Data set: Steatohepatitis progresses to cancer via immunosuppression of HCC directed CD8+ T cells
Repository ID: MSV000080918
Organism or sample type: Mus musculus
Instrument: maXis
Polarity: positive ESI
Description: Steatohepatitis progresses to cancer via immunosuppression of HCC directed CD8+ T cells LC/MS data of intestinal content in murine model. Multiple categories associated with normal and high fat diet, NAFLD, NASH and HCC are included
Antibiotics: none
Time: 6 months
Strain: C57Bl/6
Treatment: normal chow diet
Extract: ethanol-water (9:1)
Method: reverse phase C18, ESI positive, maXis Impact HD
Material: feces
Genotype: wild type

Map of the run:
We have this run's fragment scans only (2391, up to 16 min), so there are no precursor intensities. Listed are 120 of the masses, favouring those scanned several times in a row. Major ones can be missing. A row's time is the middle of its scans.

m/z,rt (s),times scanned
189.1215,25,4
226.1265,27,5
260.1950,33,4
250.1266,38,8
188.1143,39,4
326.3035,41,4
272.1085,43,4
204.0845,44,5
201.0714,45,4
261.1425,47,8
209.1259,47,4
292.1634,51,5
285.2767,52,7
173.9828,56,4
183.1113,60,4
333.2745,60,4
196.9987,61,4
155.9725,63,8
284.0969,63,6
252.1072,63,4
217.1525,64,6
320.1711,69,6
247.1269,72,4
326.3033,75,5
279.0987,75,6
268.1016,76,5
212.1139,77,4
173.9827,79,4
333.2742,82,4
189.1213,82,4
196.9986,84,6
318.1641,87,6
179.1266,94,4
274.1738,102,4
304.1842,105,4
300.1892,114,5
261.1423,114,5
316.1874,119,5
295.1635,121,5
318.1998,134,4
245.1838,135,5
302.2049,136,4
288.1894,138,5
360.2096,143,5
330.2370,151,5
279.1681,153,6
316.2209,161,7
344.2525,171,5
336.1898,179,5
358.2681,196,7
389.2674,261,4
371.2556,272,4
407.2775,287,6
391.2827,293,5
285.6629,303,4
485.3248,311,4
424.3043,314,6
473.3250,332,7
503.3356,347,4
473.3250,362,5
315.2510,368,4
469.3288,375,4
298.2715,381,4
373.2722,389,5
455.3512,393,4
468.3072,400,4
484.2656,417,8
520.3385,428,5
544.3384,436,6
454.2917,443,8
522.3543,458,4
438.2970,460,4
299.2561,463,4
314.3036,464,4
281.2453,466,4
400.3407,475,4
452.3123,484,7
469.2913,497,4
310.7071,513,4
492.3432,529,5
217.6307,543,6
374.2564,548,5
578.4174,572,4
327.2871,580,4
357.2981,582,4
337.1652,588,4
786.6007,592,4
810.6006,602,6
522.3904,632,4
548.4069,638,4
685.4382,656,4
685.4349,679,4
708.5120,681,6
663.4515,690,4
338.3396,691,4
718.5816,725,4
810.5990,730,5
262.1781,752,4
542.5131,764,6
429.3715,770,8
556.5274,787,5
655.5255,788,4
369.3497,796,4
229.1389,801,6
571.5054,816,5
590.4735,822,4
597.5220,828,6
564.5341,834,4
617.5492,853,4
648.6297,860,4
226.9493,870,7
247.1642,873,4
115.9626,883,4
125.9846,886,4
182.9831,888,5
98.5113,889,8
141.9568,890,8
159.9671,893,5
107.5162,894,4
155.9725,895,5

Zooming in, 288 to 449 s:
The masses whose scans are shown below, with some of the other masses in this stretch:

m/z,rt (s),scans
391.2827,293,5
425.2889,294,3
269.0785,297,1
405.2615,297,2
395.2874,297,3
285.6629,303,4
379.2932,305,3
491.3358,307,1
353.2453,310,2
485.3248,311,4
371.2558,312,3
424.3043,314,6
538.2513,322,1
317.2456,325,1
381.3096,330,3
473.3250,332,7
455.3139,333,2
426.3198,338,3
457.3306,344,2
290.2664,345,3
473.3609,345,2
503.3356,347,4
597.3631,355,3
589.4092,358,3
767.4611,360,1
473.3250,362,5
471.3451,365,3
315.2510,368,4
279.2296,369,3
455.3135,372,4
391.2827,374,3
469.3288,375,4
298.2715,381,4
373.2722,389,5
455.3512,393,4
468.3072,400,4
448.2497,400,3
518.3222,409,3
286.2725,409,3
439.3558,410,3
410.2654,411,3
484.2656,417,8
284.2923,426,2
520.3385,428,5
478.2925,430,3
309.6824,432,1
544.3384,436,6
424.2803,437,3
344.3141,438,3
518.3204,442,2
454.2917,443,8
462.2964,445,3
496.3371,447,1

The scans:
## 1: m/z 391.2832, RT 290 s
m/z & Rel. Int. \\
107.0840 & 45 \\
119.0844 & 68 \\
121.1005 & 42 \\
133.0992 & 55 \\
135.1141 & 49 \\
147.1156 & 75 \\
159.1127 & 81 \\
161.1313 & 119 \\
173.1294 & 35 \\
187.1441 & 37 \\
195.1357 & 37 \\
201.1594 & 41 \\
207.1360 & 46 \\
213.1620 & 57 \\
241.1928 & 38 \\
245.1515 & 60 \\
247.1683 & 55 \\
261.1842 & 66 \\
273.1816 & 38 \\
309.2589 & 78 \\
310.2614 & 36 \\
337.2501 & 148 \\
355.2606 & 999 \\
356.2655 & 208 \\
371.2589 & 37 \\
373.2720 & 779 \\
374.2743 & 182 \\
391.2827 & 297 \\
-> Ion formula C24H39O4+; adduct and structure open. Class: Steroids and steroid derivatives.
Peak assignments:
  391.2827: precursor
  373.2720: C24H37O3+ (loss of H2O)
  355.2606: C24H35O2+ (loss of 2 H2O)
  337.2501: C24H33O+ (loss of 3 H2O)
  309.2589: C23H33+
  261.1842: C17H25O2+
  247.1683: C16H23O2+
  245.1515: C16H21O2+
  213.1620: C16H21+
  207.1360: C13H19O2+
  161.1313: C12H17+
  147.1156: C11H15+
  135.1141: C10H15+
  133.0992: C10H13+
  121.1005: C9H13+
  119.0844: C9H11+
  107.0840: C8H11+

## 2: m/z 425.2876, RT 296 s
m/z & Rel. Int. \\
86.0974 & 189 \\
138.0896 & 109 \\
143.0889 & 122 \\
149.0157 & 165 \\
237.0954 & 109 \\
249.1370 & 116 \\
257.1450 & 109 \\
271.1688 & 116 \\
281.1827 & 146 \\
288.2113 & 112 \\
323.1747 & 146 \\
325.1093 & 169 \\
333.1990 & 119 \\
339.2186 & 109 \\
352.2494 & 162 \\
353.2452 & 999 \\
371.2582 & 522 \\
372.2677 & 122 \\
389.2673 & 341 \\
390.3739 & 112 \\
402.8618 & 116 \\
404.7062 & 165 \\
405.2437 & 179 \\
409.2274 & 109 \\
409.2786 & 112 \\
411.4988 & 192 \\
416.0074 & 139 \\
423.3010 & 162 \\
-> Losses from the precursor: 2 H2O to 389.2673, 3 H2O to 371.2582. Small ions: 86.0974 C5H12N+. Commonly read as 86.0974 (leucine or isoleucine immonium), though other structures fit.

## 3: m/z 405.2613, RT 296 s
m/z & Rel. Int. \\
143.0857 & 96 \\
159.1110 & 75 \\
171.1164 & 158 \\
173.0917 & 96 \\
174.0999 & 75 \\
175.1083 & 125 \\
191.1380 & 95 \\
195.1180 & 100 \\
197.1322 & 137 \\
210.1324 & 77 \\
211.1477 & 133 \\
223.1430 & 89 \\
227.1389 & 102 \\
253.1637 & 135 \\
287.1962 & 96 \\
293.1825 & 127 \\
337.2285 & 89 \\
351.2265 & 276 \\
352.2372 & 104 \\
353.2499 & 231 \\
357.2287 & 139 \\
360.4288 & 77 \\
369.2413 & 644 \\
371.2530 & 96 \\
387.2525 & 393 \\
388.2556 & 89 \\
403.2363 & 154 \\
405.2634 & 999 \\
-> Ion formula C24H37O5+; adduct and structure open. Class: Steroids and steroid derivatives.
Peak assignments:
  405.2634: precursor
  387.2525: C24H35O4+ (loss of H2O)
  369.2413: C24H33O3+ (loss of 2 H2O)
  351.2265: C24H31O2+ (loss of 3 H2O)
  287.1962: C19H27O2+
  227.1389: C16H19O+
  211.1477: C16H19+
  197.1322: C15H17+
  175.1083: C12H15O+
  171.1164: C13H15+
  143.0857: C11H11+

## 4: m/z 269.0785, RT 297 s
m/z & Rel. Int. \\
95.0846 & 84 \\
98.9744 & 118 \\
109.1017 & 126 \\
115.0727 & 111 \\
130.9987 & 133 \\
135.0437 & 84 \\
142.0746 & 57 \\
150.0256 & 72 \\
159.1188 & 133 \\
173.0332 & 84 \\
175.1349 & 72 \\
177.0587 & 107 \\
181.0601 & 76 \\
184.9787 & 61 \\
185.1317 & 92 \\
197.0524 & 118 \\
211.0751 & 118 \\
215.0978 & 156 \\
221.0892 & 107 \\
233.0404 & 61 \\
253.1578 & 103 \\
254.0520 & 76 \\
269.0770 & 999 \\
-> Tentative composition C16H13O4+. This scan alone may not settle the call.

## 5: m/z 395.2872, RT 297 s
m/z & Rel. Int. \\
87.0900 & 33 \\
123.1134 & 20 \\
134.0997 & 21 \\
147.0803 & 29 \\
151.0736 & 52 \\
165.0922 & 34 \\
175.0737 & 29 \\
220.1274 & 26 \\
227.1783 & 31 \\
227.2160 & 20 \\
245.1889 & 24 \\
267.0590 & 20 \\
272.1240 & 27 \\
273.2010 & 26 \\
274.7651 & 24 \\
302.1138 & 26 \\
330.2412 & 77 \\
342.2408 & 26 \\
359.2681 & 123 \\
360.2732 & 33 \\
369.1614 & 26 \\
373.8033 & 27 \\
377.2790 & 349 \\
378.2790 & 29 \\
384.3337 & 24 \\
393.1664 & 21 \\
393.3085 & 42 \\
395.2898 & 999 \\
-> Likely formula C22H38N2O4 ([M+H]+, ion C22H39N2O4+). This scan alone may not settle the call.
Peak assignments:
  395.2898: precursor
  377.2790: C22H37N2O3+ (loss of H2O)
  359.2681: C22H35N2O2+ (loss of 2 H2O)
  342.2408: C22H32NO2+ (loss of 2 H2O + NH3)
  330.2412: C21H32NO2+
  273.2010: C15H29O4+
  245.1889: C17H25O+
  175.0737: C11H11O2+
  151.0736: C9H11O2+
  147.0803: C10H11O+
  87.0900: C4H11N2+

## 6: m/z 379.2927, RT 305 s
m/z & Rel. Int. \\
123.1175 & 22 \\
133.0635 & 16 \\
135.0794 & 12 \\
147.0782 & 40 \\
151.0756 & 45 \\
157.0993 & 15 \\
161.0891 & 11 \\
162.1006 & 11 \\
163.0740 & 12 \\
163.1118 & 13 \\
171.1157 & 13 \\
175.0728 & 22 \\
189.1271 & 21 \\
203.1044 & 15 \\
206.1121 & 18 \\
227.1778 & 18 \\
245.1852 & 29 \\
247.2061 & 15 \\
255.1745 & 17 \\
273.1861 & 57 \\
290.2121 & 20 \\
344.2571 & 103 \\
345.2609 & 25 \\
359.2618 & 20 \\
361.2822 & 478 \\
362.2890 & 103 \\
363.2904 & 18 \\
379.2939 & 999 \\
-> Likely formula C22H38N2O3 ([M+H]+, ion C22H39N2O3+).
Peak assignments:
  379.2939: precursor
  361.2822: C22H37N2O2+ (loss of H2O)
  344.2571: C22H34NO2+ (loss of H2O + NH3)
  290.2121: C18H28NO2+ (loss of C4H11NO)
  189.1271: C13H17O+
  175.0728: C11H11O2+
  151.0756: C9H11O2+
  147.0782: C10H11O+
  123.1175: C9H15+

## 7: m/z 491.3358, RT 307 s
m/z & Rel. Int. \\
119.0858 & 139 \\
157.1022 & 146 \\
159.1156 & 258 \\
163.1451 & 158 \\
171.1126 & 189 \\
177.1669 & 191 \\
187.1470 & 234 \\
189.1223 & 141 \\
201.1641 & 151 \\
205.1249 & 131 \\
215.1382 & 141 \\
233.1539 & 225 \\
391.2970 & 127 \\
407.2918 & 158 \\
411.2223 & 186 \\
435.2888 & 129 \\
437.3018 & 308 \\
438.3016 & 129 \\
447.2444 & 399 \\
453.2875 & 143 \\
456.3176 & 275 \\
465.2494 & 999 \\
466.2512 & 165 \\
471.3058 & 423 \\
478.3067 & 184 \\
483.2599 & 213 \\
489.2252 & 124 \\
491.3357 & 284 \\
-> Tentative composition C29H47O6+. This scan alone may not settle the call.

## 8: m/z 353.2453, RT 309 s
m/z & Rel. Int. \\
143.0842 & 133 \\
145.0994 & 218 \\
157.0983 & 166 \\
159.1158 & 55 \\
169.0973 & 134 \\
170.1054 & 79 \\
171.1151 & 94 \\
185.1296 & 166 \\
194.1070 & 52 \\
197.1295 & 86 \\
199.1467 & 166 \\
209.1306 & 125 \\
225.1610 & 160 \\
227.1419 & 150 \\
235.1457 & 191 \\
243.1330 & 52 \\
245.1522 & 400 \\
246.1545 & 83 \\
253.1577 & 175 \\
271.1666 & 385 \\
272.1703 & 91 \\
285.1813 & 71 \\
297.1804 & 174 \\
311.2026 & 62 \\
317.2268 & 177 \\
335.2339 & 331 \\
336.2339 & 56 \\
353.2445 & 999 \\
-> Ion formula C24H33O2+; adduct and structure open. Class: Steroids and steroid derivatives.
Peak assignments:
  353.2445: precursor
  335.2339: C24H31O+ (loss of H2O)
  317.2268: C24H29+ (loss of 2 H2O)
  297.1804: C20H25O2+ (loss of C4H8)
  285.1813: C19H25O2+ (loss of C5H8)
  271.1666: C18H23O2+ (loss of C6H10)
  253.1577: C18H21O+
  245.1522: C16H21O2+
  235.1457: C18H19+
  227.1419: C16H19O+
  225.1610: C17H21+
  209.1306: C16H17+
  199.1467: C15H19+
  197.1295: C15H17+
  185.1296: C14H17+
  171.1151: C13H15+
  159.1158: C12H15+
  157.0983: C12H13+
  145.0994: C11H13+
  143.0842: C11H11+

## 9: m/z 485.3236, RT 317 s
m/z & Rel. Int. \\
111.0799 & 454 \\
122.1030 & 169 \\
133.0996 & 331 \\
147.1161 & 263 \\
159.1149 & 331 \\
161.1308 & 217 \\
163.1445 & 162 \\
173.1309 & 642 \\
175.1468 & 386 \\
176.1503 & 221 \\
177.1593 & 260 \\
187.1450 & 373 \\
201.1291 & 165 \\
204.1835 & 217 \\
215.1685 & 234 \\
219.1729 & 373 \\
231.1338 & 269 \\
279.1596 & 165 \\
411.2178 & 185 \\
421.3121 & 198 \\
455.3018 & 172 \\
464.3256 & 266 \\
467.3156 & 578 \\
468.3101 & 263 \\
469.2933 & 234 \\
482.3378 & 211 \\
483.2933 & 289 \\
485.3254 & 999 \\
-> Ion formula C30H45O5+; adduct and structure open.
Peak assignments:
  485.3254: precursor
  469.2933: C29H41O5+ (loss of CH4)
  467.3156: C30H43O4+ (loss of H2O)
  279.1596: C16H23O4+
  231.1338: C15H19O2+
  219.1729: C15H23O+
  187.1450: C14H19+
  175.1468: C13H19+
  173.1309: C13H17+
  161.1308: C12H17+
  159.1149: C12H15+
  147.1161: C11H15+
  133.0996: C10H13+
  111.0799: C7H11O+

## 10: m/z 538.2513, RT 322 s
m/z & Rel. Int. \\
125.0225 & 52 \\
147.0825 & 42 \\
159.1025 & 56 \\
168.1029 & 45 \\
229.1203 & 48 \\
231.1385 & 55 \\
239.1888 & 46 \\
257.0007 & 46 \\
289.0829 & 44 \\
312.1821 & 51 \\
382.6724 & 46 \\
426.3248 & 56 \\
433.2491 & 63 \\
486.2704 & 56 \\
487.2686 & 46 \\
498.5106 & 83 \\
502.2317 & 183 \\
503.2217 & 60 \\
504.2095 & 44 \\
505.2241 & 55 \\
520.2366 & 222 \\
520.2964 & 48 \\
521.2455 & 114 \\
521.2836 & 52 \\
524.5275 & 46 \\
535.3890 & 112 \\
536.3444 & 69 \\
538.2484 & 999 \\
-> Losses from the precursor: H2O to 520.2366, 2 H2O to 502.2317.

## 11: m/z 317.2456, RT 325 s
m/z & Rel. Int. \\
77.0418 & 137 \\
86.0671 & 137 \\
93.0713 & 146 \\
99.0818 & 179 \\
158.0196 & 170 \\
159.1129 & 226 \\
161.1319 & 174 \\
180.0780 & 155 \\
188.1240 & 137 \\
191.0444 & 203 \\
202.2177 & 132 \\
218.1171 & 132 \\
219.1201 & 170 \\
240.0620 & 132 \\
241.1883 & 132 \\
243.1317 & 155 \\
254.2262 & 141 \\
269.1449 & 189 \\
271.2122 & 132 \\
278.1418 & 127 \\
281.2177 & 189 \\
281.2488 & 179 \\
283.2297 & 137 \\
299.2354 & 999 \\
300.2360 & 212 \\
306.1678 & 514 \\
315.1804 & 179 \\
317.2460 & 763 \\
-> Ion formula C21H33O2+; adduct and structure open. Some main peaks are unassigned, so the spectrum may be mixed.

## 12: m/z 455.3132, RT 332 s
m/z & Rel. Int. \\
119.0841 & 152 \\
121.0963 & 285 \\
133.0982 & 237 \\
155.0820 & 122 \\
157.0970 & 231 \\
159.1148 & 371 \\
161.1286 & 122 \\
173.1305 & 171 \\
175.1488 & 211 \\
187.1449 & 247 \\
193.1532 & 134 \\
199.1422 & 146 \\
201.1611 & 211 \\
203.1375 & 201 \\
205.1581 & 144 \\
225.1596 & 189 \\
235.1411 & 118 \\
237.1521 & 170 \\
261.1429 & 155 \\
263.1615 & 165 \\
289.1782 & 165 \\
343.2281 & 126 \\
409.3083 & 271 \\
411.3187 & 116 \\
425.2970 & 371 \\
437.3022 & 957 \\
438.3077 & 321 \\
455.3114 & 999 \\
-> Ion formula C29H43O4+; adduct and structure open.
Peak assignments:
  455.3114: precursor
  437.3022: C29H41O3+ (loss of H2O)
  425.2970: C28H41O3+ (loss of CH2O)
  411.3187: C28H43O2+ (loss of CO2)
  409.3083: C28H41O2+ (loss of CH2O2)
  343.2281: C22H31O3+
  289.1782: C18H25O3+
  263.1615: C16H23O3+
  225.1596: C17H21+
  205.1581: C14H21O+
  201.1611: C15H21+
  187.1449: C14H19+
  175.1488: C13H19+
  173.1305: C13H17+
  159.1148: C12H15+
  119.0841: C9H11+

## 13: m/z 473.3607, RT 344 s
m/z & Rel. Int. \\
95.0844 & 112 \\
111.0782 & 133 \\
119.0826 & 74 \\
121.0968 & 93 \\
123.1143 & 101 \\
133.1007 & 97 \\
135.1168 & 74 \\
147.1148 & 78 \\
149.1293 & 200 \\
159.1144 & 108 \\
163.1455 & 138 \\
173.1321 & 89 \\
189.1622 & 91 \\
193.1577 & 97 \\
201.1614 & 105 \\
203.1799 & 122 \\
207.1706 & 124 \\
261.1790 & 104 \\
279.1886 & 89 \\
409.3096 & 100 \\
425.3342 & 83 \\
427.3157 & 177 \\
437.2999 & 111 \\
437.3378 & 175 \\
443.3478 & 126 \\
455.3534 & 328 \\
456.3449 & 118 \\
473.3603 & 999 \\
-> Ion formula C30H49O4+; adduct and structure open.
Peak assignments:
  473.3603: precursor
  455.3534: C30H47O3+ (loss of H2O)
  443.3478: C29H47O3+ (loss of CH2O)
  437.3378: C30H45O2+ (loss of 2 H2O)
  427.3157: C28H43O3+ (loss of C2H6O)
  425.3342: C29H45O2+ (loss of CH4O2)
  409.3096: C28H41O2+
  207.1706: C14H23O+
  203.1799: C15H23+
  201.1614: C15H21+
  193.1577: C13H21O+
  189.1622: C14H21+
  173.1321: C13H17+
  163.1455: C12H19+
  159.1144: C12H15+
  147.1148: C11H15+
  135.1168: C10H15+
  133.1007: C10H13+
  123.1143: C9H15+
  111.0782: C7H11O+
  95.0844: C7H11+

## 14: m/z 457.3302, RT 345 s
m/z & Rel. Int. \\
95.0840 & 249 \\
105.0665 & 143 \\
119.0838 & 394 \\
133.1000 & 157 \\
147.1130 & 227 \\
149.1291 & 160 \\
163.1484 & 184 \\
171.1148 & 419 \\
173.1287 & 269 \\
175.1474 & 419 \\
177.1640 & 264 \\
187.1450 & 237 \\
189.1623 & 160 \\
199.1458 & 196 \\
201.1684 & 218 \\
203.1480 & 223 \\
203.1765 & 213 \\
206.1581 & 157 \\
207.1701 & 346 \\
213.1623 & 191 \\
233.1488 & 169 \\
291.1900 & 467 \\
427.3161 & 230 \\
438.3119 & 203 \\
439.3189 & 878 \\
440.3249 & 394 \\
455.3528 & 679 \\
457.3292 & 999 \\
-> Tentative composition C29H45O4+.
Peak assignments:
  457.3292: precursor
  439.3189: C29H43O3+ (loss of H2O)
  427.3161: C28H43O3+ (loss of CH2O)
  291.1900: C18H27O3+
  213.1623: C16H21+
  203.1765: C15H23+
  199.1458: C15H19+
  189.1623: C14H21+
  187.1450: C14H19+
  177.1640: C13H21+
  175.1474: C13H19+
  171.1148: C13H15+
  163.1484: C12H19+
  133.1000: C10H13+
  119.0838: C9H11+
  95.0840: C7H11+

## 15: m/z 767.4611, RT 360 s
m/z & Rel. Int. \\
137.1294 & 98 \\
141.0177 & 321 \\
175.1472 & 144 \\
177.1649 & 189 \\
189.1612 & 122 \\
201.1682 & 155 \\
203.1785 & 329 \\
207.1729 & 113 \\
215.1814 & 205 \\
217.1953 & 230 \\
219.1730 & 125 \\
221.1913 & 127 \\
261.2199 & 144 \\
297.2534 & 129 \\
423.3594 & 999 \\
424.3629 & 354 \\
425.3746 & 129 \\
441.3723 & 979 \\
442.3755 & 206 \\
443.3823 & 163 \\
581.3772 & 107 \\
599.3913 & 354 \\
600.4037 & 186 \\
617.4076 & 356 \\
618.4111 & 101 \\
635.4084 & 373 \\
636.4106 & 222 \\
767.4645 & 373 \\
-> Tentatively Soyasaponin IV, CC1(C)CC(O)C2(C)CCC3(C)C(=CCC4C5(C)CCC(OC6OC(C(=O)O)C(O)C(O)C6OC6OCC(O)C(O)C6O)C(C)(CO)C5CCC43C)C2C1 or a related isomer (C41H66O13, [M+H]+).
Possible structures for C41H66O13 [M+H]+ (probability):
  Soyasaponin IV, CC1(C)CC(O)C2(C)CCC3(C)C(=CCC4C5(C)CCC(OC6OC(C(=O)O)C(O)C(O)C6OC6OCC(O)C(O)C6O)C(C)(CO)C5CCC43C)C2C1: 0.16
  other: 0.84
Peak assignments:
  635.4084: C36H59O9+
  617.4076: C29H61O13+
  443.3823: C30H51O2+
  441.3723: C30H49O2+
  425.3746: C30H49O+
  423.3594: C30H47O+
  297.2534: C22H33+
  261.2199: C18H29O+
  219.1730: C15H23O+
  217.1953: C16H25+
  207.1729: C14H23O+
  203.1785: C15H23+
  189.1612: C14H21+
  175.1472: C13H19+
  141.0177: C6H5O4+

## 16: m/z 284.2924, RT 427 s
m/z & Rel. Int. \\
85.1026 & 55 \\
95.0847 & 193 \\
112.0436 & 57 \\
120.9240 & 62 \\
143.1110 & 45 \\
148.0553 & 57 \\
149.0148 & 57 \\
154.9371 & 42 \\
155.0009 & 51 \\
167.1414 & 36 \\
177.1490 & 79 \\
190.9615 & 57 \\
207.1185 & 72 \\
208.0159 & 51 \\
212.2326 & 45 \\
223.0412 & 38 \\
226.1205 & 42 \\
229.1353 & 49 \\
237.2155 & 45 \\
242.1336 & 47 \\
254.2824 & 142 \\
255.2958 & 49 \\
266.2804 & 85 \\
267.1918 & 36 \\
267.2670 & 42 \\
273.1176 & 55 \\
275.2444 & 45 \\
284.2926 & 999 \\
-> Tentative composition C18H38NO+. May be an in-source fragment.

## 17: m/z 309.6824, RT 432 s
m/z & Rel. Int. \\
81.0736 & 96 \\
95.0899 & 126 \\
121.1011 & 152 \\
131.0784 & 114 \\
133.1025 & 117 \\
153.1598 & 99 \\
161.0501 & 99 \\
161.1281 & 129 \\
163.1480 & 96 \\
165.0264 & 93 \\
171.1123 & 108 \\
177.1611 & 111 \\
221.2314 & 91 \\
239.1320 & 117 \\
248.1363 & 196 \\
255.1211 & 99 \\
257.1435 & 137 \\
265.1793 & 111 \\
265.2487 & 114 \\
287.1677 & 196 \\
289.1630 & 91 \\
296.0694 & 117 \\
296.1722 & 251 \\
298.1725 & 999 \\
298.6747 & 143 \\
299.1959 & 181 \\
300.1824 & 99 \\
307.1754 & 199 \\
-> No confident match or formula.

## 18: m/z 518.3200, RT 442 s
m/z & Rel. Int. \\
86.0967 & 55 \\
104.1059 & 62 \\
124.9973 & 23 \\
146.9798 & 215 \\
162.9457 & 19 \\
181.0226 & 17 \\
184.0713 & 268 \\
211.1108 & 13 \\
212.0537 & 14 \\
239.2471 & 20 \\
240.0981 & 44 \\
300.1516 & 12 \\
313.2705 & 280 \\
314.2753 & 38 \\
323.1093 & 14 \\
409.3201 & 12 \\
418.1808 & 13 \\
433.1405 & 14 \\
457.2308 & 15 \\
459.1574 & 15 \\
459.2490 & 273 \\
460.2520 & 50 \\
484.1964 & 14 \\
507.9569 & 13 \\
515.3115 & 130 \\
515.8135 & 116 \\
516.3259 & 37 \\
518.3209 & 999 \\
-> Ion formula C24H50NNaO7P+; adduct and structure open. Class: Glycerophospholipids.
Peak assignments:
  518.3209: precursor
  459.2490: C21H41NaO7P+ (loss of C3H9N)
  313.2705: C19H37O3+
  211.1108: C15H15O+
  146.9798: C2H5NaO4P+
  104.1059: C5H14NO+
  86.0967: C5H12N+

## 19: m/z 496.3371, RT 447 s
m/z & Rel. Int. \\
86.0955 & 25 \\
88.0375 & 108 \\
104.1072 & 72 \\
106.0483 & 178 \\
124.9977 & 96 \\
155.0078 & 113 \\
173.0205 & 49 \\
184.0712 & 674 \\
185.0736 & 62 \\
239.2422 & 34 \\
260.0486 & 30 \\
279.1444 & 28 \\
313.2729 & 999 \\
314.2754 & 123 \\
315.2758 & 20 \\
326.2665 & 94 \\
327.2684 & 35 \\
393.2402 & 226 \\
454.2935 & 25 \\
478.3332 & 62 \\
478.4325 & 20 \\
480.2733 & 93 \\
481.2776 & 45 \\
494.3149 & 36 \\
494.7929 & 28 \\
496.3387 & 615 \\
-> [M+H]+ of LPC 16:0, C24H50NO7P (rule-based lipid annotation). The spectrum gives chain length, not branching or attachment site.
Peak assignments:
  496.3387: precursor
  326.2665: C19H36NO3+
  313.2729: C19H37O3+
  184.0712: C5H15NO4P+
  155.0078: C3H8O5P+
  124.9977: C2H6O4P+
  106.0483: C3H8NO3+
  104.1072: C5H14NO+
  88.0375: C3H6NO2+

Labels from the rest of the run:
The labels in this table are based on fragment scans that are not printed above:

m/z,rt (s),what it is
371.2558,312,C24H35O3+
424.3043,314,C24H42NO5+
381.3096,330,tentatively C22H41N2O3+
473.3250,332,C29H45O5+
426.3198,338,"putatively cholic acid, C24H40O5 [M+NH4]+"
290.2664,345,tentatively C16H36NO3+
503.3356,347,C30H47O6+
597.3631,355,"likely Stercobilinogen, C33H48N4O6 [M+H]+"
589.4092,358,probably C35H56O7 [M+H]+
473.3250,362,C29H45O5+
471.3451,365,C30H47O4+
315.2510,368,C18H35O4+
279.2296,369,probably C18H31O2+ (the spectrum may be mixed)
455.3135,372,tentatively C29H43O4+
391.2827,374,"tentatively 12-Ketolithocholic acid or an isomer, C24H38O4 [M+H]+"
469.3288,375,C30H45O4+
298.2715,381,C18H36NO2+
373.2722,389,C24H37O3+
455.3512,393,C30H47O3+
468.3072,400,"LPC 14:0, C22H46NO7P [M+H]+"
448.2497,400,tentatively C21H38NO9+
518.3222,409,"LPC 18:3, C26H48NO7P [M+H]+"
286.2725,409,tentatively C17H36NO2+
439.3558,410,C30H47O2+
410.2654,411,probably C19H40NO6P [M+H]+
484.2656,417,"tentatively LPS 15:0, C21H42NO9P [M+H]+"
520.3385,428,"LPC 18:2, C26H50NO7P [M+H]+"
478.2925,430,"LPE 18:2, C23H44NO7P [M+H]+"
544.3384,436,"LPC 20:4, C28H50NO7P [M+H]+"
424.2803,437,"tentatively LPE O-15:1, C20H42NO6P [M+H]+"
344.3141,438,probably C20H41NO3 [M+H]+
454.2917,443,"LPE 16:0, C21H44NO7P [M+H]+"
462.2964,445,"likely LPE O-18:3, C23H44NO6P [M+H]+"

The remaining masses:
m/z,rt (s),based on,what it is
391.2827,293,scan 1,C24H39O4+
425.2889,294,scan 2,no label
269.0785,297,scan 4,tentatively C16H13O4+
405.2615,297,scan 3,C24H37O5+
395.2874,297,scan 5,probably C22H38N2O4 [M+H]+
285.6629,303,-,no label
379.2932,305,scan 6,probably C22H38N2O3 [M+H]+
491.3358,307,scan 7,tentatively C29H47O6+
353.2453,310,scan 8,C24H33O2+
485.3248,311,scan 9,C30H45O5+
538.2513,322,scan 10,no label
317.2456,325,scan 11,probably C21H33O2+ (the spectrum may be mixed)
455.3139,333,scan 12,C29H43O4+
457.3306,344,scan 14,tentatively C29H45O4+
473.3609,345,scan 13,C30H49O4+
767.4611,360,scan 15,"tentatively Soyasaponin IV or an isomer, C41H66O13 [M+H]+"
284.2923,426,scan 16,tentatively C18H38NO+
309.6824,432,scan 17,no label
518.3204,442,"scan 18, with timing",probably [M+Na]+ of the molecule that gives 496.3371 (LPC 16:0)
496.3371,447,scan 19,"LPC 16:0, C24H50NO7P [M+H]+"

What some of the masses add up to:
- At 447 s, 2 masses probably come from one molecule, LPC 16:0 (C24H50NO7P): 496.3371 [M+H]+ and 518.3204 [M+Na]+.